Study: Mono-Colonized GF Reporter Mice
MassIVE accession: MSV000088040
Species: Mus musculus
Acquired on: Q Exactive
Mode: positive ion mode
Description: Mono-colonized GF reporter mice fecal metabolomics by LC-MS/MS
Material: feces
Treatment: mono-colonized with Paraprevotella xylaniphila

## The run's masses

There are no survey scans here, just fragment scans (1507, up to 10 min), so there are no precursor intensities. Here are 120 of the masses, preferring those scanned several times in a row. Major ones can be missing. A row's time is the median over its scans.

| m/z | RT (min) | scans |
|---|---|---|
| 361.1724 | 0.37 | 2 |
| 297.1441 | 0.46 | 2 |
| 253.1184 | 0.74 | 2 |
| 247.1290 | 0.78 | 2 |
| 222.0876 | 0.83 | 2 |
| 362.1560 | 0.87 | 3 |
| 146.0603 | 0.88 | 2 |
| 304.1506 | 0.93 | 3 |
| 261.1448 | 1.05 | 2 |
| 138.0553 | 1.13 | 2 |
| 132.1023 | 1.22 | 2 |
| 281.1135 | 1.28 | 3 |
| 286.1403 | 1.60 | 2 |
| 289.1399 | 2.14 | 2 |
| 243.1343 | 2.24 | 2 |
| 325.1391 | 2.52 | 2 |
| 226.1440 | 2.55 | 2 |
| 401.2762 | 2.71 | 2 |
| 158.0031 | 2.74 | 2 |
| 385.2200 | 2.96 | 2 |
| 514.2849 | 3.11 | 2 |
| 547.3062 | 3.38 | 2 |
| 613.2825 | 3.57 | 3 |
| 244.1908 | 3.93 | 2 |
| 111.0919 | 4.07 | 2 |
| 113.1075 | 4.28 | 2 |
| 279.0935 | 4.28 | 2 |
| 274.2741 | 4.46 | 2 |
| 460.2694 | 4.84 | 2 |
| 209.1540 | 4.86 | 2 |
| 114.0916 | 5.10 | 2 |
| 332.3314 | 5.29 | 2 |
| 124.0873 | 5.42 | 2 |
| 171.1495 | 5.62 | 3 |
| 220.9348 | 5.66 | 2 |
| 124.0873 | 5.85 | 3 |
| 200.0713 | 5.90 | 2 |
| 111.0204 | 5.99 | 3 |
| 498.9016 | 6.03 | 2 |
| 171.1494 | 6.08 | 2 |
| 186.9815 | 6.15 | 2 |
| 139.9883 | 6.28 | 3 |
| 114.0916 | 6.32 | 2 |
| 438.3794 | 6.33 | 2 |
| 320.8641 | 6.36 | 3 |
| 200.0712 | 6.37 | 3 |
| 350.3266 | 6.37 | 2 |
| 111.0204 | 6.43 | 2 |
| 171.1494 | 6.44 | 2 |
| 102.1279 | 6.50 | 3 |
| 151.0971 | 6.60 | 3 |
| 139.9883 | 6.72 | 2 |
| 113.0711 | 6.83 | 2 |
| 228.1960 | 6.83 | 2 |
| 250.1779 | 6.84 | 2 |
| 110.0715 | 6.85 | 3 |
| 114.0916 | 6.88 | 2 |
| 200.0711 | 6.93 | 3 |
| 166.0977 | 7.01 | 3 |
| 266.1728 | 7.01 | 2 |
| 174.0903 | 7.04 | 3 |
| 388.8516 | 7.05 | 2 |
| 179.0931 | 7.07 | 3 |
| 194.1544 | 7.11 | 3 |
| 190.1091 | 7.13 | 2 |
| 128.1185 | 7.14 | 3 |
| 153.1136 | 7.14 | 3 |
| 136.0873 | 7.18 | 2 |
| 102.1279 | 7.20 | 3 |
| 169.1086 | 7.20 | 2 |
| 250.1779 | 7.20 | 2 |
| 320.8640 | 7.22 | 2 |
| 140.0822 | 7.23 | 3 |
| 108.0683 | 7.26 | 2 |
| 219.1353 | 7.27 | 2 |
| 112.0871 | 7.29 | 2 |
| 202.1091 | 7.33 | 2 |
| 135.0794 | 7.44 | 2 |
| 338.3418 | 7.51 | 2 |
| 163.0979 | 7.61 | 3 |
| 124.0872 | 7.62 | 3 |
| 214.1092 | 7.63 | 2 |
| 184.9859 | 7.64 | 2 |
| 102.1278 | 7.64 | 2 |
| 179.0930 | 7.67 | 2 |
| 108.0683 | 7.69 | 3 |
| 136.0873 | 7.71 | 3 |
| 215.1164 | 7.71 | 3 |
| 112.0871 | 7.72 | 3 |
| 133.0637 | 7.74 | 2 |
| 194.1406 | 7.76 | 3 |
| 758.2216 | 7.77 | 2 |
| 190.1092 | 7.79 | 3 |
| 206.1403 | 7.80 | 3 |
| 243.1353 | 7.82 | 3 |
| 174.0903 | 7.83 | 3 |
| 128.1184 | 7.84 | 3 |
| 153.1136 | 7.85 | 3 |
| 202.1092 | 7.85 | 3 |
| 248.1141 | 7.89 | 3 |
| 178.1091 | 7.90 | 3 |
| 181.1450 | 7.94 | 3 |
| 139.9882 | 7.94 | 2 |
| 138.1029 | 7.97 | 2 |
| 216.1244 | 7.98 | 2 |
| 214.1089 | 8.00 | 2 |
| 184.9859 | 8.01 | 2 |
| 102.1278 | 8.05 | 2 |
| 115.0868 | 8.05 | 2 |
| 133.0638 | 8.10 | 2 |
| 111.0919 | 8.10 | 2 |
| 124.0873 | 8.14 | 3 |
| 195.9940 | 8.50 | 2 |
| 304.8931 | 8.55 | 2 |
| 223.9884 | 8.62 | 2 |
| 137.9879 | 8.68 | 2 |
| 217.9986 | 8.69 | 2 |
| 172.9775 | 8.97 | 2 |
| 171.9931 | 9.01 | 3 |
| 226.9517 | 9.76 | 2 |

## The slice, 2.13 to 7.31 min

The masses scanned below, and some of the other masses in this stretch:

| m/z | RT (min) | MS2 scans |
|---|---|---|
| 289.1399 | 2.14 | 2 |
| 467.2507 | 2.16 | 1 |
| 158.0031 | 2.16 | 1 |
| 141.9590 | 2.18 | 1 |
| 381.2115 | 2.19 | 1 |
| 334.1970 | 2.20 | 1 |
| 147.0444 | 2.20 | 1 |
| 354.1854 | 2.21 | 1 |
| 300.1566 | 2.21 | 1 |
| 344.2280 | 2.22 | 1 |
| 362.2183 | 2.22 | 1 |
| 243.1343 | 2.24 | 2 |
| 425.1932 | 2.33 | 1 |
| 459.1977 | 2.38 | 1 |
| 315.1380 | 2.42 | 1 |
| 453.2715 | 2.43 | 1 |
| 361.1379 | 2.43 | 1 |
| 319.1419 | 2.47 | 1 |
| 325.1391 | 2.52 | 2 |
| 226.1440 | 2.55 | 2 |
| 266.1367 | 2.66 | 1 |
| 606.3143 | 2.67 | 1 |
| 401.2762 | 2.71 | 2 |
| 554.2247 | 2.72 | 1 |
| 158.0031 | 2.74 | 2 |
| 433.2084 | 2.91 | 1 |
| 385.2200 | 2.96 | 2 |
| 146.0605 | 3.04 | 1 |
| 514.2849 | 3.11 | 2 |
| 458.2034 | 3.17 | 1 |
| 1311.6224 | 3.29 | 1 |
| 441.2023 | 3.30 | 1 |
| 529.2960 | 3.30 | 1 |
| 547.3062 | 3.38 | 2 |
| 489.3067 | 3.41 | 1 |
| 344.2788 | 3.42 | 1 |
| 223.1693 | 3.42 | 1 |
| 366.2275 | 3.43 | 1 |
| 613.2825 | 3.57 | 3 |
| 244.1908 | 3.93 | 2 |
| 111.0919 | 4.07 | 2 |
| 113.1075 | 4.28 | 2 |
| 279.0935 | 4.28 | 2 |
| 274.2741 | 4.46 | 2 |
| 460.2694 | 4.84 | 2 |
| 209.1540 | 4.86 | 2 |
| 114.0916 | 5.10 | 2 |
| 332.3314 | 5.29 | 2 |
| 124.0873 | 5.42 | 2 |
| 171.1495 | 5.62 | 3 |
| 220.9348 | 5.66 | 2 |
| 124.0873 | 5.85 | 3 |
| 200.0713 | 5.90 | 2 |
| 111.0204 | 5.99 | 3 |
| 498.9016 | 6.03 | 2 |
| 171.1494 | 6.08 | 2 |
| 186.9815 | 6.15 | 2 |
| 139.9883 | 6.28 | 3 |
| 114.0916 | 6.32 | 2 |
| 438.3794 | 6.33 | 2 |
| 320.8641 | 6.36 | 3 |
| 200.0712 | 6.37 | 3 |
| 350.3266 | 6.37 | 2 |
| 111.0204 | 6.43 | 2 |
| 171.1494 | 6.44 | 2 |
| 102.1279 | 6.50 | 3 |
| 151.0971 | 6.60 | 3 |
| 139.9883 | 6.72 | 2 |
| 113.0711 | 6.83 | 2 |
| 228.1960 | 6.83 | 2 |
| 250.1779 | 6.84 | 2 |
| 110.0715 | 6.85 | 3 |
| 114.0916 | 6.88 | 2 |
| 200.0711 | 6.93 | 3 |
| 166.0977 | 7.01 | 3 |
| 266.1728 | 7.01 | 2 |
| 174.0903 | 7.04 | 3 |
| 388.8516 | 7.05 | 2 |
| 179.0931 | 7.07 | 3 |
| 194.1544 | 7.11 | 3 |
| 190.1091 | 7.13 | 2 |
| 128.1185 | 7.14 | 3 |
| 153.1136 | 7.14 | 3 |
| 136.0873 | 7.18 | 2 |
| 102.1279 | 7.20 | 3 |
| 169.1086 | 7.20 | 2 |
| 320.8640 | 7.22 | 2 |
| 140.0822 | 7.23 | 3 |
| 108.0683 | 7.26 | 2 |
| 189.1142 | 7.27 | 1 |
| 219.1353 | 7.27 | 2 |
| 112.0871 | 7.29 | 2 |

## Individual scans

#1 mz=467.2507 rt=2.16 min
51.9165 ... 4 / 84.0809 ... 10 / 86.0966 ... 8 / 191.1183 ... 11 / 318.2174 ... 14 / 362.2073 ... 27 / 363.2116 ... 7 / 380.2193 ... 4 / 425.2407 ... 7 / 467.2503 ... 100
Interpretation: C22H35N4O7+; most likely C22H34N4O7 as [M+H]+. No structure assigned. (p = 0.84). Likely class: Carboxylic acids and derivatives.
Assigned peaks:
- m/z 84.0809 C5H10N+
- m/z 86.0966 C5H12N+
- m/z 191.1183 C11H15N2O+
- m/z 318.2174 C18H28N3O2+
- m/z 362.2073 C19H28N3O4+
- m/z 380.2193 C19H30N3O5+
- m/z 425.2407 C20H33N4O6+
- m/z 467.2503 C22H35N4O7+ precursor
Chance of each structure for C22H34N4O7 [M+H]+:
- CC(=O)NC(CCCCN=c1ccn(CCCCC(NC(C)=O)C(=O)O)c(C)c1O)C(=O)O: 13%
- other: 87%

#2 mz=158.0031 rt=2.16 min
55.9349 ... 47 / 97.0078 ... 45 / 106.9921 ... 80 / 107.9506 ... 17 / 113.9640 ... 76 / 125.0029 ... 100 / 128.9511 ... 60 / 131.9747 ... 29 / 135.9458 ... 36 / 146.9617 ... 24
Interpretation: Probably not a sample metabolite as such: iron adduct ion, FeC5H10O2+. This scan alone may not settle the call. (p = 0.95)

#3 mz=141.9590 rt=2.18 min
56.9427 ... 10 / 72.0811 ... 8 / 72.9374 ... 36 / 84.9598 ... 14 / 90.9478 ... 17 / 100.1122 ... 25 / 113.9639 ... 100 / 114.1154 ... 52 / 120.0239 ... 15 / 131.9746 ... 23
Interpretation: Reads as inorganic or metal-containing ion. (p = 0.80)

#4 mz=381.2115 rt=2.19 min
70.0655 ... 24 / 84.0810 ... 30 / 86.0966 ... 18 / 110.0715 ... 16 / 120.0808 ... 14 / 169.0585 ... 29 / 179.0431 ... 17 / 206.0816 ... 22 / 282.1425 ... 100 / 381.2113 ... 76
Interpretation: Tentative composition C16H30N4NaO5+. (p = 0.55).
Assigned peaks:
- m/z 70.0655 C4H8N+
- m/z 84.0810 C5H10N+
- m/z 86.0966 C5H12N+
- m/z 110.0715 C5H8N3+
- m/z 120.0808 C8H10N+
- m/z 169.0585 C5H10N2NaO3+
- m/z 179.0431 C6H8N2NaO3+
- m/z 206.0816 C11H12NO3+
- m/z 282.1425 C11H21N3NaO4+
- m/z 381.2113 C16H30N4NaO5+ precursor
Chance of each structure for C16H30N4O5 [M+Na]+:
- Ile-Val-Gln, CCC(C)C(N)C(=O)NC(C(=O)NC(CCC(N)=O)C(=O)O)C(C)C: 4%
- Val-Ile-Gln, CCC(C)C(NC(=O)C(N)C(C)C)C(=O)NC(CCC(N)=O)C(=O)O: 4%
- Gln-Leu-Val, CC(C)CC(NC(=O)C(N)CCC(N)=O)C(=O)NC(C(=O)O)C(C)C: 3%
- other: 89%

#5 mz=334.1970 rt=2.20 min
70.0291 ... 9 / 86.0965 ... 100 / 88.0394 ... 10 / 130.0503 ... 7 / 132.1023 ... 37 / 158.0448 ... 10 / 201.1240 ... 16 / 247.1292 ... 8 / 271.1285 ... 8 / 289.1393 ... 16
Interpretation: Tentative formulas, best first: C14H28N3O6+, score 0.39; C16H33NO2PS+, score 0.18. Losses from the precursor: C2H7N to 289.1393. By mass alone: 132.1023 C6H14NO2+, 130.0503 C5H8NO3+, 88.0394 C3H6NO2+, 86.0965 C5H12N+, 70.0291 C3H4NO+. Often a marker: 86.0965 (leucine or isoleucine immonium); isomers are possible.

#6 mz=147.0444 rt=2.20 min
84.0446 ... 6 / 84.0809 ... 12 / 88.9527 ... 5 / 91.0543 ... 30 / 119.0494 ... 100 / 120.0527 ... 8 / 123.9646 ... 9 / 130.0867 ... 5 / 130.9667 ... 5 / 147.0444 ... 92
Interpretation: Losses from the precursor: CO to 119.0494. By mass alone: 91.0543 C7H7+, 84.0809 C5H10N+, 84.0446 C4H6NO+. Often a marker: 91.0543 (benzyl or tropylium); isomers are possible.

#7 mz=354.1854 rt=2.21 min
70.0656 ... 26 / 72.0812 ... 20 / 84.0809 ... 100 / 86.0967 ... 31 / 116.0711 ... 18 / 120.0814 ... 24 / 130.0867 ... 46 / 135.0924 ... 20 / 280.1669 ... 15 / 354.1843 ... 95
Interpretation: Composition C17H28N3O3S+; not identified further. This scan alone may not settle the call. (p = 0.90).
Assigned peaks:
- m/z 70.0656 C4H8N+
- m/z 72.0812 C4H10N+
- m/z 84.0809 C5H10N+
- m/z 86.0967 C5H12N+
- m/z 116.0711 C5H10NO2+
- m/z 120.0814 C8H10N+
- m/z 130.0867 C6H12NO2+
- m/z 135.0924 C8H11N2+
- m/z 280.1669 C14H22N3O3+
- m/z 354.1843 C17H28N3O3S+ precursor

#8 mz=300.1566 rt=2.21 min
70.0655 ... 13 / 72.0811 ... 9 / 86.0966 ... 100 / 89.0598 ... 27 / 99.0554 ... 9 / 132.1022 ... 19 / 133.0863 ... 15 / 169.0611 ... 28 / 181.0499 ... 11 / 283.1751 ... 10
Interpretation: Tentative composition C13H22N3O5+. This scan alone may not settle the call. (p = 0.76).
Assigned peaks:
- m/z 70.0655 C4H8N+
- m/z 72.0811 C4H10N+
- m/z 86.0966 C5H12N+
- m/z 89.0598 C4H9O2+
- m/z 99.0554 C4H7N2O+
- m/z 132.1022 C6H14NO2+
- m/z 133.0863 C6H13O3+
- m/z 169.0611 C7H9N2O3+
- m/z 181.0499 C9H9O4+

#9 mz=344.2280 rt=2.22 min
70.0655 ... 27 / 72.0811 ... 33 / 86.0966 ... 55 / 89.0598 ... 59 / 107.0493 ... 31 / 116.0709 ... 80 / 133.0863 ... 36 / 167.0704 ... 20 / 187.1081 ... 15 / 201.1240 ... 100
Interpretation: Tentative composition C14H34NO8+. (p = 0.89).
Assigned peaks:
- m/z 89.0598 C4H9O2+
- m/z 107.0493 C7H7O+
- m/z 133.0863 C6H13O3+
- m/z 167.0704 C9H11O3+

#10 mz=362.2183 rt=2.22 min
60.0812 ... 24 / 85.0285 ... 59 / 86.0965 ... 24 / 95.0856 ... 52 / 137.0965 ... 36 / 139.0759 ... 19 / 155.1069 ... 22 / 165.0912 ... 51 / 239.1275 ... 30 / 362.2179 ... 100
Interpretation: Probably CAR 10:1;O3, C17H31NO7, as [M+H]+. (p = 0.86).
Assigned peaks:
- m/z 60.0812 C3H10N+
- m/z 85.0285 C4H5O2+
- m/z 86.0965 C5H12N+
- m/z 95.0856 C7H11+
- m/z 137.0965 C9H13O+
- m/z 139.0759 C8H11O2+
- m/z 155.1069 C9H15O2+
- m/z 165.0912 C10H13O2+
- m/z 362.2179 C17H32NO7+ precursor

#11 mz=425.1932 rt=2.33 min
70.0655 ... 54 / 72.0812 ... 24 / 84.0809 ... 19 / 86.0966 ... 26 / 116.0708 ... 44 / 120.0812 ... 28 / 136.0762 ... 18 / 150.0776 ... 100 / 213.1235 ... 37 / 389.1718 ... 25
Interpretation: Tentative formulas, best first: C21H25N6O4+, score 0.21. Losses from the precursor: 2 H2O to 389.1718. By mass alone: 150.0776 C6H8N5+, 136.0762 C8H10NO+, 120.0812 C8H10N+, 116.0708 C5H10NO2+, 86.0966 C5H12N+, 84.0809 C5H10N+, 72.0812 C4H10N+, 70.0655 C4H8N+. Often a marker: 136.0762 (tyrosine immonium), 120.0812 (phenylalanine immonium), 86.0966 (leucine or isoleucine immonium); isomers are possible.

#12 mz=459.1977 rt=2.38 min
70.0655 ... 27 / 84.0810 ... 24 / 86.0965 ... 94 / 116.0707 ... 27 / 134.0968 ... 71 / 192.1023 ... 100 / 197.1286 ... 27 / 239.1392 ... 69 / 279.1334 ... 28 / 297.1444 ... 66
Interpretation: Tentative composition C20H31N2O10+. (p = 0.55).
Assigned peaks:
- m/z 70.0655 C4H8N+
- m/z 84.0810 C5H10N+
- m/z 86.0965 C5H12N+
- m/z 116.0707 C5H10NO2+
- m/z 134.0968 C9H12N+
- m/z 192.1023 C11H14NO2+
- m/z 197.1286 C10H17N2O2+
- m/z 239.1392 C12H19N2O3+
- m/z 279.1334 C14H19N2O4+
- m/z 297.1444 C14H21N2O5+

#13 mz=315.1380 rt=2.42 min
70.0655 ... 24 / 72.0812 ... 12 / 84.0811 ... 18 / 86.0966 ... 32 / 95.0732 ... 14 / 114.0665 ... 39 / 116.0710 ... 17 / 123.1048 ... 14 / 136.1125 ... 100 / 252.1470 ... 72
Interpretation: By mass alone: 136.1125 C9H14N+, 116.0710 C5H10NO2+, 114.0665 C4H8N3O+, 86.0966 C5H12N+, 84.0811 C5H10N+, 72.0812 C4H10N+, 70.0655 C4H8N+. Often a marker: 86.0966 (leucine or isoleucine immonium), 84.0811 (lysine or pipecolate immonium), 70.0655 (proline immonium); isomers are possible.

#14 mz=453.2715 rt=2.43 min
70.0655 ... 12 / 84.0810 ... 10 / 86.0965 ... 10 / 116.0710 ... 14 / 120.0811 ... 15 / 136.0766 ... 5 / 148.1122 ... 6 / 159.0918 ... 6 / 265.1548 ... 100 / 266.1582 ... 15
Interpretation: Tentative formulas, best first: C22H37N4O6+, score 0.12. By mass alone: 159.0918 C10H11N2+, 148.1122 C10H14N+, 136.0766 C8H10NO+, 120.0811 C8H10N+, 116.0710 C5H10NO2+, 86.0965 C5H12N+, 84.0810 C5H10N+, 70.0655 C4H8N+. Often a marker: 120.0811 (phenylalanine immonium); isomers are possible.

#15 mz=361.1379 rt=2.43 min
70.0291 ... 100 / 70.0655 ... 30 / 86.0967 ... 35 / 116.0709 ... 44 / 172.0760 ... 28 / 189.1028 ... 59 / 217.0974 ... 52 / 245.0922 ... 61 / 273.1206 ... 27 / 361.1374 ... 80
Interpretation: By mass alone: 116.0709 C5H10NO2+, 86.0967 C5H12N+, 70.0655 C4H8N+, 70.0291 C3H4NO+. Often a marker: 86.0967 (leucine or isoleucine immonium), 70.0655 (proline immonium); isomers are possible.

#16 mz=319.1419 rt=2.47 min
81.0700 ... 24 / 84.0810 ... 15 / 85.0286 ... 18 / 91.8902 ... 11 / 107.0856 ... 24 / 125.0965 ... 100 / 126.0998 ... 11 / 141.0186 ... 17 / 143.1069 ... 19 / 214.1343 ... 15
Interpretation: By mass alone: 143.1069 C8H15O2+, 141.0186 C6H5O4+, 125.0965 C8H13O+, 107.0856 C8H11+, 85.0286 C4H5O2+, 84.0810 C5H10N+, 81.0700 C6H9+.

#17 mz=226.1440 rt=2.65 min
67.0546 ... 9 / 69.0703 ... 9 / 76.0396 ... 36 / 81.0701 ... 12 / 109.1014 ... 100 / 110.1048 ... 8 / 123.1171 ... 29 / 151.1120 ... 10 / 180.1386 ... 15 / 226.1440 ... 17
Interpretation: Composition C12H20NO3+; not identified further. (p = 1.00).
Assigned peaks:
- m/z 67.0546 C5H7+
- m/z 69.0703 C5H9+
- m/z 76.0396 C2H6NO2+
- m/z 81.0701 C6H9+
- m/z 109.1014 C8H13+
- m/z 123.1171 C9H15+
- m/z 151.1120 C10H15O+
- m/z 180.1386 C11H18NO+
- m/z 226.1440 C12H20NO3+ precursor

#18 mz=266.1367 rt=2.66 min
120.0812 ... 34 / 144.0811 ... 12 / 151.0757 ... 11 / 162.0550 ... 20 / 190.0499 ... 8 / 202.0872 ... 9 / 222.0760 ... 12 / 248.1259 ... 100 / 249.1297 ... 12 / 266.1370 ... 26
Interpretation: Tentative composition C12H21NNaO4+. Another ion of the same compound would help confirm this. (p = 0.84).
Assigned peaks:
- m/z 120.0812 C8H10N+
- m/z 144.0811 C10H10N+
- m/z 151.0757 C9H11O2+
- m/z 248.1259 C12H19NNaO3+
- m/z 266.1370 C12H21NNaO4+ precursor

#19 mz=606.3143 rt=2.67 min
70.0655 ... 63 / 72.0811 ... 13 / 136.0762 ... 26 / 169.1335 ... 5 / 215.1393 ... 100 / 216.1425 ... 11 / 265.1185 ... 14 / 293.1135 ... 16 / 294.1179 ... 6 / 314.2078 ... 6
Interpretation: C29H44N5O9+; most likely C29H43N5O9 as [M+H]+. No structure assigned. (p = 0.97). Likely class: Polypeptides.
Assigned peaks:
- m/z 70.0655 C4H8N+
- m/z 72.0811 C4H10N+
- m/z 136.0762 C8H10NO+
- m/z 169.1335 C9H17N2O+
- m/z 215.1393 C10H19N2O3+
- m/z 265.1185 C13H17N2O4+
- m/z 293.1135 C14H17N2O5+
- m/z 314.2078 C15H28N3O4+
Chance of each structure for C29H43N5O9 [M+H]+:
- CC(C)C(NC(=O)C1CCCN1C(=O)C(NC(=O)C(CCC(=O)O)NC(=O)C(N)Cc1ccc(O)cc1)C(C)C)C(=O)O (in silico): 20%
- other: 80%

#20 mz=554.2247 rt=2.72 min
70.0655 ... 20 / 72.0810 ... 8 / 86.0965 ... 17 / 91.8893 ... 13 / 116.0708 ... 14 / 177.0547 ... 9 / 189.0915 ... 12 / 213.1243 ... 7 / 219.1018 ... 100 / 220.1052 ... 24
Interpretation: Composition C26H36NO12+; not identified further. (p = 0.97).
Assigned peaks:
- m/z 177.0547 C10H9O3+
- m/z 189.0915 C12H13O2+
- m/z 219.1018 C13H15O3+

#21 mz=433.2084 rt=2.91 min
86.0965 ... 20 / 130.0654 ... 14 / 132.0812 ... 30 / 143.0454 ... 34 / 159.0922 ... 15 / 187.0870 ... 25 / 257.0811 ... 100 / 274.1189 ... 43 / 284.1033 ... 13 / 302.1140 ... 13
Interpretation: C21H29N4O6+; most likely C21H28N4O6 as [M+H]+. No structure assigned. (p = 0.77).
Assigned peaks:
- m/z 86.0965 C5H12N+
- m/z 130.0654 C9H8N+
- m/z 132.0812 C9H10N+
- m/z 143.0454 C5H7N2O3+
- m/z 159.0922 C10H11N2+
- m/z 187.0870 C11H11N2O+
- m/z 257.0811 C15H13O4+
- m/z 274.1189 C14H16N3O3+
- m/z 284.1033 C15H14N3O3+
- m/z 302.1140 C15H16N3O4+
Chance of each structure for C21H28N4O6 [M+H]+:
- CCC(C)C(NC(=O)C(Cc1c[nH]c2ccccc12)NC(=O)C(N)CC(=O)O)C(=O)O: 15%
- CC(C)CC(NC(=O)C(Cc1c[nH]c2ccccc12)NC(=O)C(N)CC(=O)O)C(=O)O: 13%
- CC(C)CC(NC(=O)C(CC(=O)O)NC(=O)C(N)Cc1c[nH]c2ccccc12)C(=O)O: 12%
- CCC(C)C(N)C(=O)NC(Cc1c[nH]c2ccccc12)C(=O)NC(CC(=O)O)C(=O)O: 6%
- CCC(C)C(NC(=O)C(CC(=O)O)NC(=O)C(N)Cc1c[nH]c2ccccc12)C(=O)O: 5%
- other: 49%

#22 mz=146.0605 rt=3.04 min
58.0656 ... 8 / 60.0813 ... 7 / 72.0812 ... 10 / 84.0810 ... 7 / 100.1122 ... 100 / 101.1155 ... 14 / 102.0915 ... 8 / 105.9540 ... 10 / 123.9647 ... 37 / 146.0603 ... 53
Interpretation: Tentative composition C9H8NO+. This scan alone may not settle the call. Much of the strong signal is not assigned to this ion.

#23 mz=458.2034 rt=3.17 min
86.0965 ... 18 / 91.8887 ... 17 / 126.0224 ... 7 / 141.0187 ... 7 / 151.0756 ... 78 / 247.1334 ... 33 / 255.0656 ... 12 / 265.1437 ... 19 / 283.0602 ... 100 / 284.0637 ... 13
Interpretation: C21H32NO10+; most likely C21H28O10 as [M+NH4]+. No structure assigned. (p = 0.92). Likely class: Organooxygen compounds.
Assigned peaks:
- m/z 141.0187 C6H5O4+
- m/z 151.0756 C9H11O2+
- m/z 247.1334 C15H19O3+
- m/z 265.1437 C15H21O4+
Chance of each structure for C21H28O10 [M+NH4]+:
- gamma-CEHC glucuronide, Cc1c(OC2OC(C(=O)O)C(O)C(O)C2O)cc2c(c1C)OC(C)(CCC(=O)O)CC2: 42%
- other: 58%

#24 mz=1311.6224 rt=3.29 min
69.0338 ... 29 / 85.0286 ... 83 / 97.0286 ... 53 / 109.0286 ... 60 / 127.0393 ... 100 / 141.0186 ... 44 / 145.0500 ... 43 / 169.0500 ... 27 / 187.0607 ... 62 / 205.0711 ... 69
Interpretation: Composition C61H99O30+; not identified further. (p = 0.92).
Assigned peaks:
- m/z 69.0338 C4H5O+
- m/z 85.0286 C4H5O2+
- m/z 97.0286 C5H5O2+
- m/z 109.0286 C6H5O2+
- m/z 127.0393 C6H7O3+
- m/z 141.0186 C6H5O4+
- m/z 145.0500 C6H9O4+
- m/z 169.0500 C8H9O4+
- m/z 187.0607 C8H11O5+
- m/z 205.0711 C8H13O6+

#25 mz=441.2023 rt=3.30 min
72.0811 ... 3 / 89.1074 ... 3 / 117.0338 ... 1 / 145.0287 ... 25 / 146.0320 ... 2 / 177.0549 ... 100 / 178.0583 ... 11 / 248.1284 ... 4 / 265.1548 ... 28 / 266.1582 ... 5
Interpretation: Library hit: Diferuloyl putrescine; C24H28N2O6; [M+H]+; c1(C=CC(=O)NCCCCNC(=O)C=Cc2ccc(O)c(OC)c2)ccc(O)c(OC)c1. Regioisomers cannot be ruled out by MS2. Class: Phenols.
Assigned peaks:
- m/z 117.0338 C8H5O+
- m/z 145.0287 C9H5O2+
- m/z 177.0549 C10H9O3+ feruloyl acylium
- m/z 248.1284 C14H18NO3+
- m/z 265.1548 C14H21N2O3+

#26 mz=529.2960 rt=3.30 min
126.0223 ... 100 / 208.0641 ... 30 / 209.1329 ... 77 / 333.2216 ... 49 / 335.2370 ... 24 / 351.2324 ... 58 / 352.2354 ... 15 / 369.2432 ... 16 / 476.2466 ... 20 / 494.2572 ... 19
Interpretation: C26H45N2O7S+; most likely C26H41NO7S as [M+NH4]+. No structure assigned. (p = 0.95). Likely class: Steroids and steroid derivatives.
Assigned peaks:
- m/z 126.0223 C2H8NO3S+
- m/z 208.0641 C7H14NO4S+
- m/z 476.2466 C26H38NO5S+
- m/z 494.2572 C26H40NO6S+

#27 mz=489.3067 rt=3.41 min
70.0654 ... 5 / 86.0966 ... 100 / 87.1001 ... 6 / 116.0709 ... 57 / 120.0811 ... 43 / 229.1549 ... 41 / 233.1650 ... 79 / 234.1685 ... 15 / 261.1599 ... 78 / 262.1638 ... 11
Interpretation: C26H41N4O5+; most likely C26H40N4O5 as [M+H]+. No structure assigned. (p = 0.98).
Assigned peaks:
- m/z 70.0654 C4H8N+
- m/z 86.0966 C5H12N+
- m/z 116.0709 C5H10NO2+
- m/z 120.0811 C8H10N+
- m/z 229.1549 C11H21N2O3+
- m/z 233.1650 C14H21N2O+
- m/z 261.1599 C15H21N2O2+
Chance of each structure for C26H40N4O5 [M+H]+:
- CCC(C)C(N)C(=O)NC(Cc1ccccc1)C(=O)NC(C(=O)N1CCCC1C(=O)O)C(C)CC (in silico): 9%
- CCC(C)C(N)C(=O)NC(Cc1ccccc1)C(=O)NC(CC(C)C)C(=O)N1CCCC1C(=O)O (in silico): 3%
- CCC(C)C(NC(=O)C(Cc1ccccc1)NC(=O)C(N)CC(C)C)C(=O)N1CCCC1C(=O)O (in silico): 3%
- other: 85%

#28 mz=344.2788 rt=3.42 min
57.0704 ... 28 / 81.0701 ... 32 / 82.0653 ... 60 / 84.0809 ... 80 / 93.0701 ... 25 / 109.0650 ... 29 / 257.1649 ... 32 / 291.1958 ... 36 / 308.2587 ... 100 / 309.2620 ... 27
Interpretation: Composition C19H38NO4+; not identified further. (p = 0.93).
Assigned peaks:
- m/z 57.0704 C4H9+
- m/z 81.0701 C6H9+
- m/z 82.0653 C5H8N+
- m/z 84.0809 C5H10N+
- m/z 93.0701 C7H9+
- m/z 109.0650 C7H9O+
- m/z 308.2587 C19H34NO2+

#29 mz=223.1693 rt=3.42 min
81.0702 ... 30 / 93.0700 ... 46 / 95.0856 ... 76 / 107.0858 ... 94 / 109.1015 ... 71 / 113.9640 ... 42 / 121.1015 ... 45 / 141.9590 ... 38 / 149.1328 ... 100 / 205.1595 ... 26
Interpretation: Composition C14H23O2+; not identified further. (p = 1.00).
Assigned peaks:
- m/z 81.0702 C6H9+
- m/z 93.0700 C7H9+
- m/z 95.0856 C7H11+
- m/z 107.0858 C8H11+
- m/z 109.1015 C8H13+
- m/z 121.1015 C9H13+
- m/z 149.1328 C11H17+
- m/z 205.1595 C14H21O+

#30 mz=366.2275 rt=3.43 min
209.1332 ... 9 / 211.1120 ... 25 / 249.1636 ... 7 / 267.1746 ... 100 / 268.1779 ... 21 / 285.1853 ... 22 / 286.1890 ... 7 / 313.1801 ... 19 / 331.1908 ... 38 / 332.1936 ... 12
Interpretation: C20H32NO5+; most likely C20H28O5 as [M+NH4]+. No structure assigned. (p = 0.94). Likely class: Prenol lipids.
Assigned peaks:
- m/z 249.1636 C19H21+
- m/z 267.1746 C19H23O+
- m/z 285.1853 C19H25O2+
- m/z 313.1801 C20H25O3+
- m/z 331.1908 C20H27O4+

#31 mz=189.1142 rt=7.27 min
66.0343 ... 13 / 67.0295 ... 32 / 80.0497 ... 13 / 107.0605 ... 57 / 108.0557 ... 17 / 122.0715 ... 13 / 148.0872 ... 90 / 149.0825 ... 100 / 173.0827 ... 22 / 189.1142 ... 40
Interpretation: Tentative composition C10H13N4+. (p = 0.69).
Assigned peaks:
- m/z 66.0343 C4H4N+
- m/z 67.0295 C3H3N2+
- m/z 80.0497 C5H6N+
- m/z 107.0605 C6H7N2+
- m/z 108.0557 C5H6N3+
- m/z 122.0715 C6H8N3+
- m/z 148.0872 C8H10N3+
- m/z 149.0825 C7H9N4+
- m/z 173.0827 C9H9N4+
- m/z 189.1142 C10H13N4+ precursor

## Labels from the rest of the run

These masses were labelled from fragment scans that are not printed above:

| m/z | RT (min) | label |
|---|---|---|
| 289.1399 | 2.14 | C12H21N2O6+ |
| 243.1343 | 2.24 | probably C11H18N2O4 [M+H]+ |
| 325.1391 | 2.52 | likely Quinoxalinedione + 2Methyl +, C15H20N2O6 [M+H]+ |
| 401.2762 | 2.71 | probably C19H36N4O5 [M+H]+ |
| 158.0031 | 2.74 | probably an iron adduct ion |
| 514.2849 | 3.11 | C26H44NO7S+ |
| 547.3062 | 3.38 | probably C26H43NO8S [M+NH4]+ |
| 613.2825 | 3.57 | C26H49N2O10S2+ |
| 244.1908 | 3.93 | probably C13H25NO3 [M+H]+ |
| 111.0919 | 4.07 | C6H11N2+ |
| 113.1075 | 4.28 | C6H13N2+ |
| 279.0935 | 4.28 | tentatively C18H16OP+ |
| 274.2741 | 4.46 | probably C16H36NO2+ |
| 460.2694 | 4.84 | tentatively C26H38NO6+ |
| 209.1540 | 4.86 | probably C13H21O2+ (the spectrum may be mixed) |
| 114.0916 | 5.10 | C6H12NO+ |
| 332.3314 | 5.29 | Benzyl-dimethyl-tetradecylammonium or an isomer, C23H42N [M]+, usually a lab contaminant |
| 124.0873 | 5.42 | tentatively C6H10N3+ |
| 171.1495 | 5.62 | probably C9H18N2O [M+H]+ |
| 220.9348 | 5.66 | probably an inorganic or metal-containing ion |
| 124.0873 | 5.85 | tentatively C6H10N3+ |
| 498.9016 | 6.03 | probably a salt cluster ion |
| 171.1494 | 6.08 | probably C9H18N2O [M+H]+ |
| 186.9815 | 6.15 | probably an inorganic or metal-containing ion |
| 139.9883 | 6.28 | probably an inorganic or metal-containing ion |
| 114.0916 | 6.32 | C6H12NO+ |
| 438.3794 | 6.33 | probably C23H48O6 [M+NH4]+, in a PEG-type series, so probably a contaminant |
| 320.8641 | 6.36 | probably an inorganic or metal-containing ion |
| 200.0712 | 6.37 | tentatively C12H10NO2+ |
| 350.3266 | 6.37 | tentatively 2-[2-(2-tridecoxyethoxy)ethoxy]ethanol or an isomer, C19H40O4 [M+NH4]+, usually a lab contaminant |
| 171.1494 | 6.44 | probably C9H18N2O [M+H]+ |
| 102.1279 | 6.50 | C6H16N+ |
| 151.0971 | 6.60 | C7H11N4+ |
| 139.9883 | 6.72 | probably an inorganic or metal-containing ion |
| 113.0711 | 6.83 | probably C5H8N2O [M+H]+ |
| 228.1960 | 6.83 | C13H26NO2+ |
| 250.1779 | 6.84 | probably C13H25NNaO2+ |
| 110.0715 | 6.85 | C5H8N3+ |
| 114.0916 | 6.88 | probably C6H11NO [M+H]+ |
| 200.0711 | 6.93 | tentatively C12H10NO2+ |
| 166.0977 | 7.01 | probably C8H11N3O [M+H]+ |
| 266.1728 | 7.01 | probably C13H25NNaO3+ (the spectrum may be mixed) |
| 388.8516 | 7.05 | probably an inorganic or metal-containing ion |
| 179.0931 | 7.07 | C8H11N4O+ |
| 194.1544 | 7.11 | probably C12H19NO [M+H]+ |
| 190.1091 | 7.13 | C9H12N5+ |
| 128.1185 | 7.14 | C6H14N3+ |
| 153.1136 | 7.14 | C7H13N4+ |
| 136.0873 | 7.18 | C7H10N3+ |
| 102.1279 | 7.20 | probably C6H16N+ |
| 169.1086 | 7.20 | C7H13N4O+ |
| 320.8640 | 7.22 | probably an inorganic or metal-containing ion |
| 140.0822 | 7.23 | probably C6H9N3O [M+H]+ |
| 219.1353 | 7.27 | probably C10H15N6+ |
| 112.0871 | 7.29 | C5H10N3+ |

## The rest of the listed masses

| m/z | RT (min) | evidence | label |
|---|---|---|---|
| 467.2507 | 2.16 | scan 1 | probably C22H34N4O7 [M+H]+ |
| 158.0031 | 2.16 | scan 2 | probably an iron adduct ion |
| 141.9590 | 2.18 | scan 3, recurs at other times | probably an inorganic or metal-containing ion (perhaps background, or a peak's tail) |
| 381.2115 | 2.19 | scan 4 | tentatively C16H30N4NaO5+ |
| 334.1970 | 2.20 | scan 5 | unassigned |
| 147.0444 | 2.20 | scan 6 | unassigned |
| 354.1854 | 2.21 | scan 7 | probably C17H28N3O3S+ |
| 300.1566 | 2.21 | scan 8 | tentatively C13H22N3O5+ |
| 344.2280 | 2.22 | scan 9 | tentatively C14H34NO8+ |
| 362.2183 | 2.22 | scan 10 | likely CAR 10:1;O3, C17H31NO7 [M+H]+ |
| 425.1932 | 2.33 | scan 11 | unassigned |
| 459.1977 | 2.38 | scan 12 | tentatively C20H31N2O10+ |
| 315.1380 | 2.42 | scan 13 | unassigned |
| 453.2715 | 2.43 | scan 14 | unassigned |
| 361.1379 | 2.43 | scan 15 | unassigned |
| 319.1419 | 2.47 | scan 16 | unassigned |
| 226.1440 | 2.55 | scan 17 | C12H20NO3+ |
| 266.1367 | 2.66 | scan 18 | tentatively C12H21NNaO4+ |
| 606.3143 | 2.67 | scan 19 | probably C29H43N5O9 [M+H]+ |
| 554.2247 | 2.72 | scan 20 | C26H36NO12+ |
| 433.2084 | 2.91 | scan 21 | probably C21H28N4O6 [M+H]+ |
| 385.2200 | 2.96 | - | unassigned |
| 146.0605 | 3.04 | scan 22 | tentatively C9H8NO+ (the spectrum may be mixed) |
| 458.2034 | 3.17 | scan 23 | probably C21H28O10 [M+NH4]+ |
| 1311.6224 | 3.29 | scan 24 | C61H99O30+ |
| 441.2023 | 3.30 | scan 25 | putatively Diferuloyl putrescine, C24H28N2O6 [M+H]+ |
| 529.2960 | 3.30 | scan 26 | probably C26H41NO7S [M+NH4]+ |
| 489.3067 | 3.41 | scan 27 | probably C26H40N4O5 [M+H]+ |
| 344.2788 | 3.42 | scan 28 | C19H38NO4+ |
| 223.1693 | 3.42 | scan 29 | C14H23O2+ |
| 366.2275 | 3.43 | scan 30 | probably C20H28O5 [M+NH4]+ |
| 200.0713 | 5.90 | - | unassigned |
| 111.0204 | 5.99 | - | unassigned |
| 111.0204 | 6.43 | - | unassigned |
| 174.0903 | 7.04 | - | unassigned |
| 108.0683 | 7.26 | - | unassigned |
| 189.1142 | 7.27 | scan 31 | tentatively C10H13N4+ |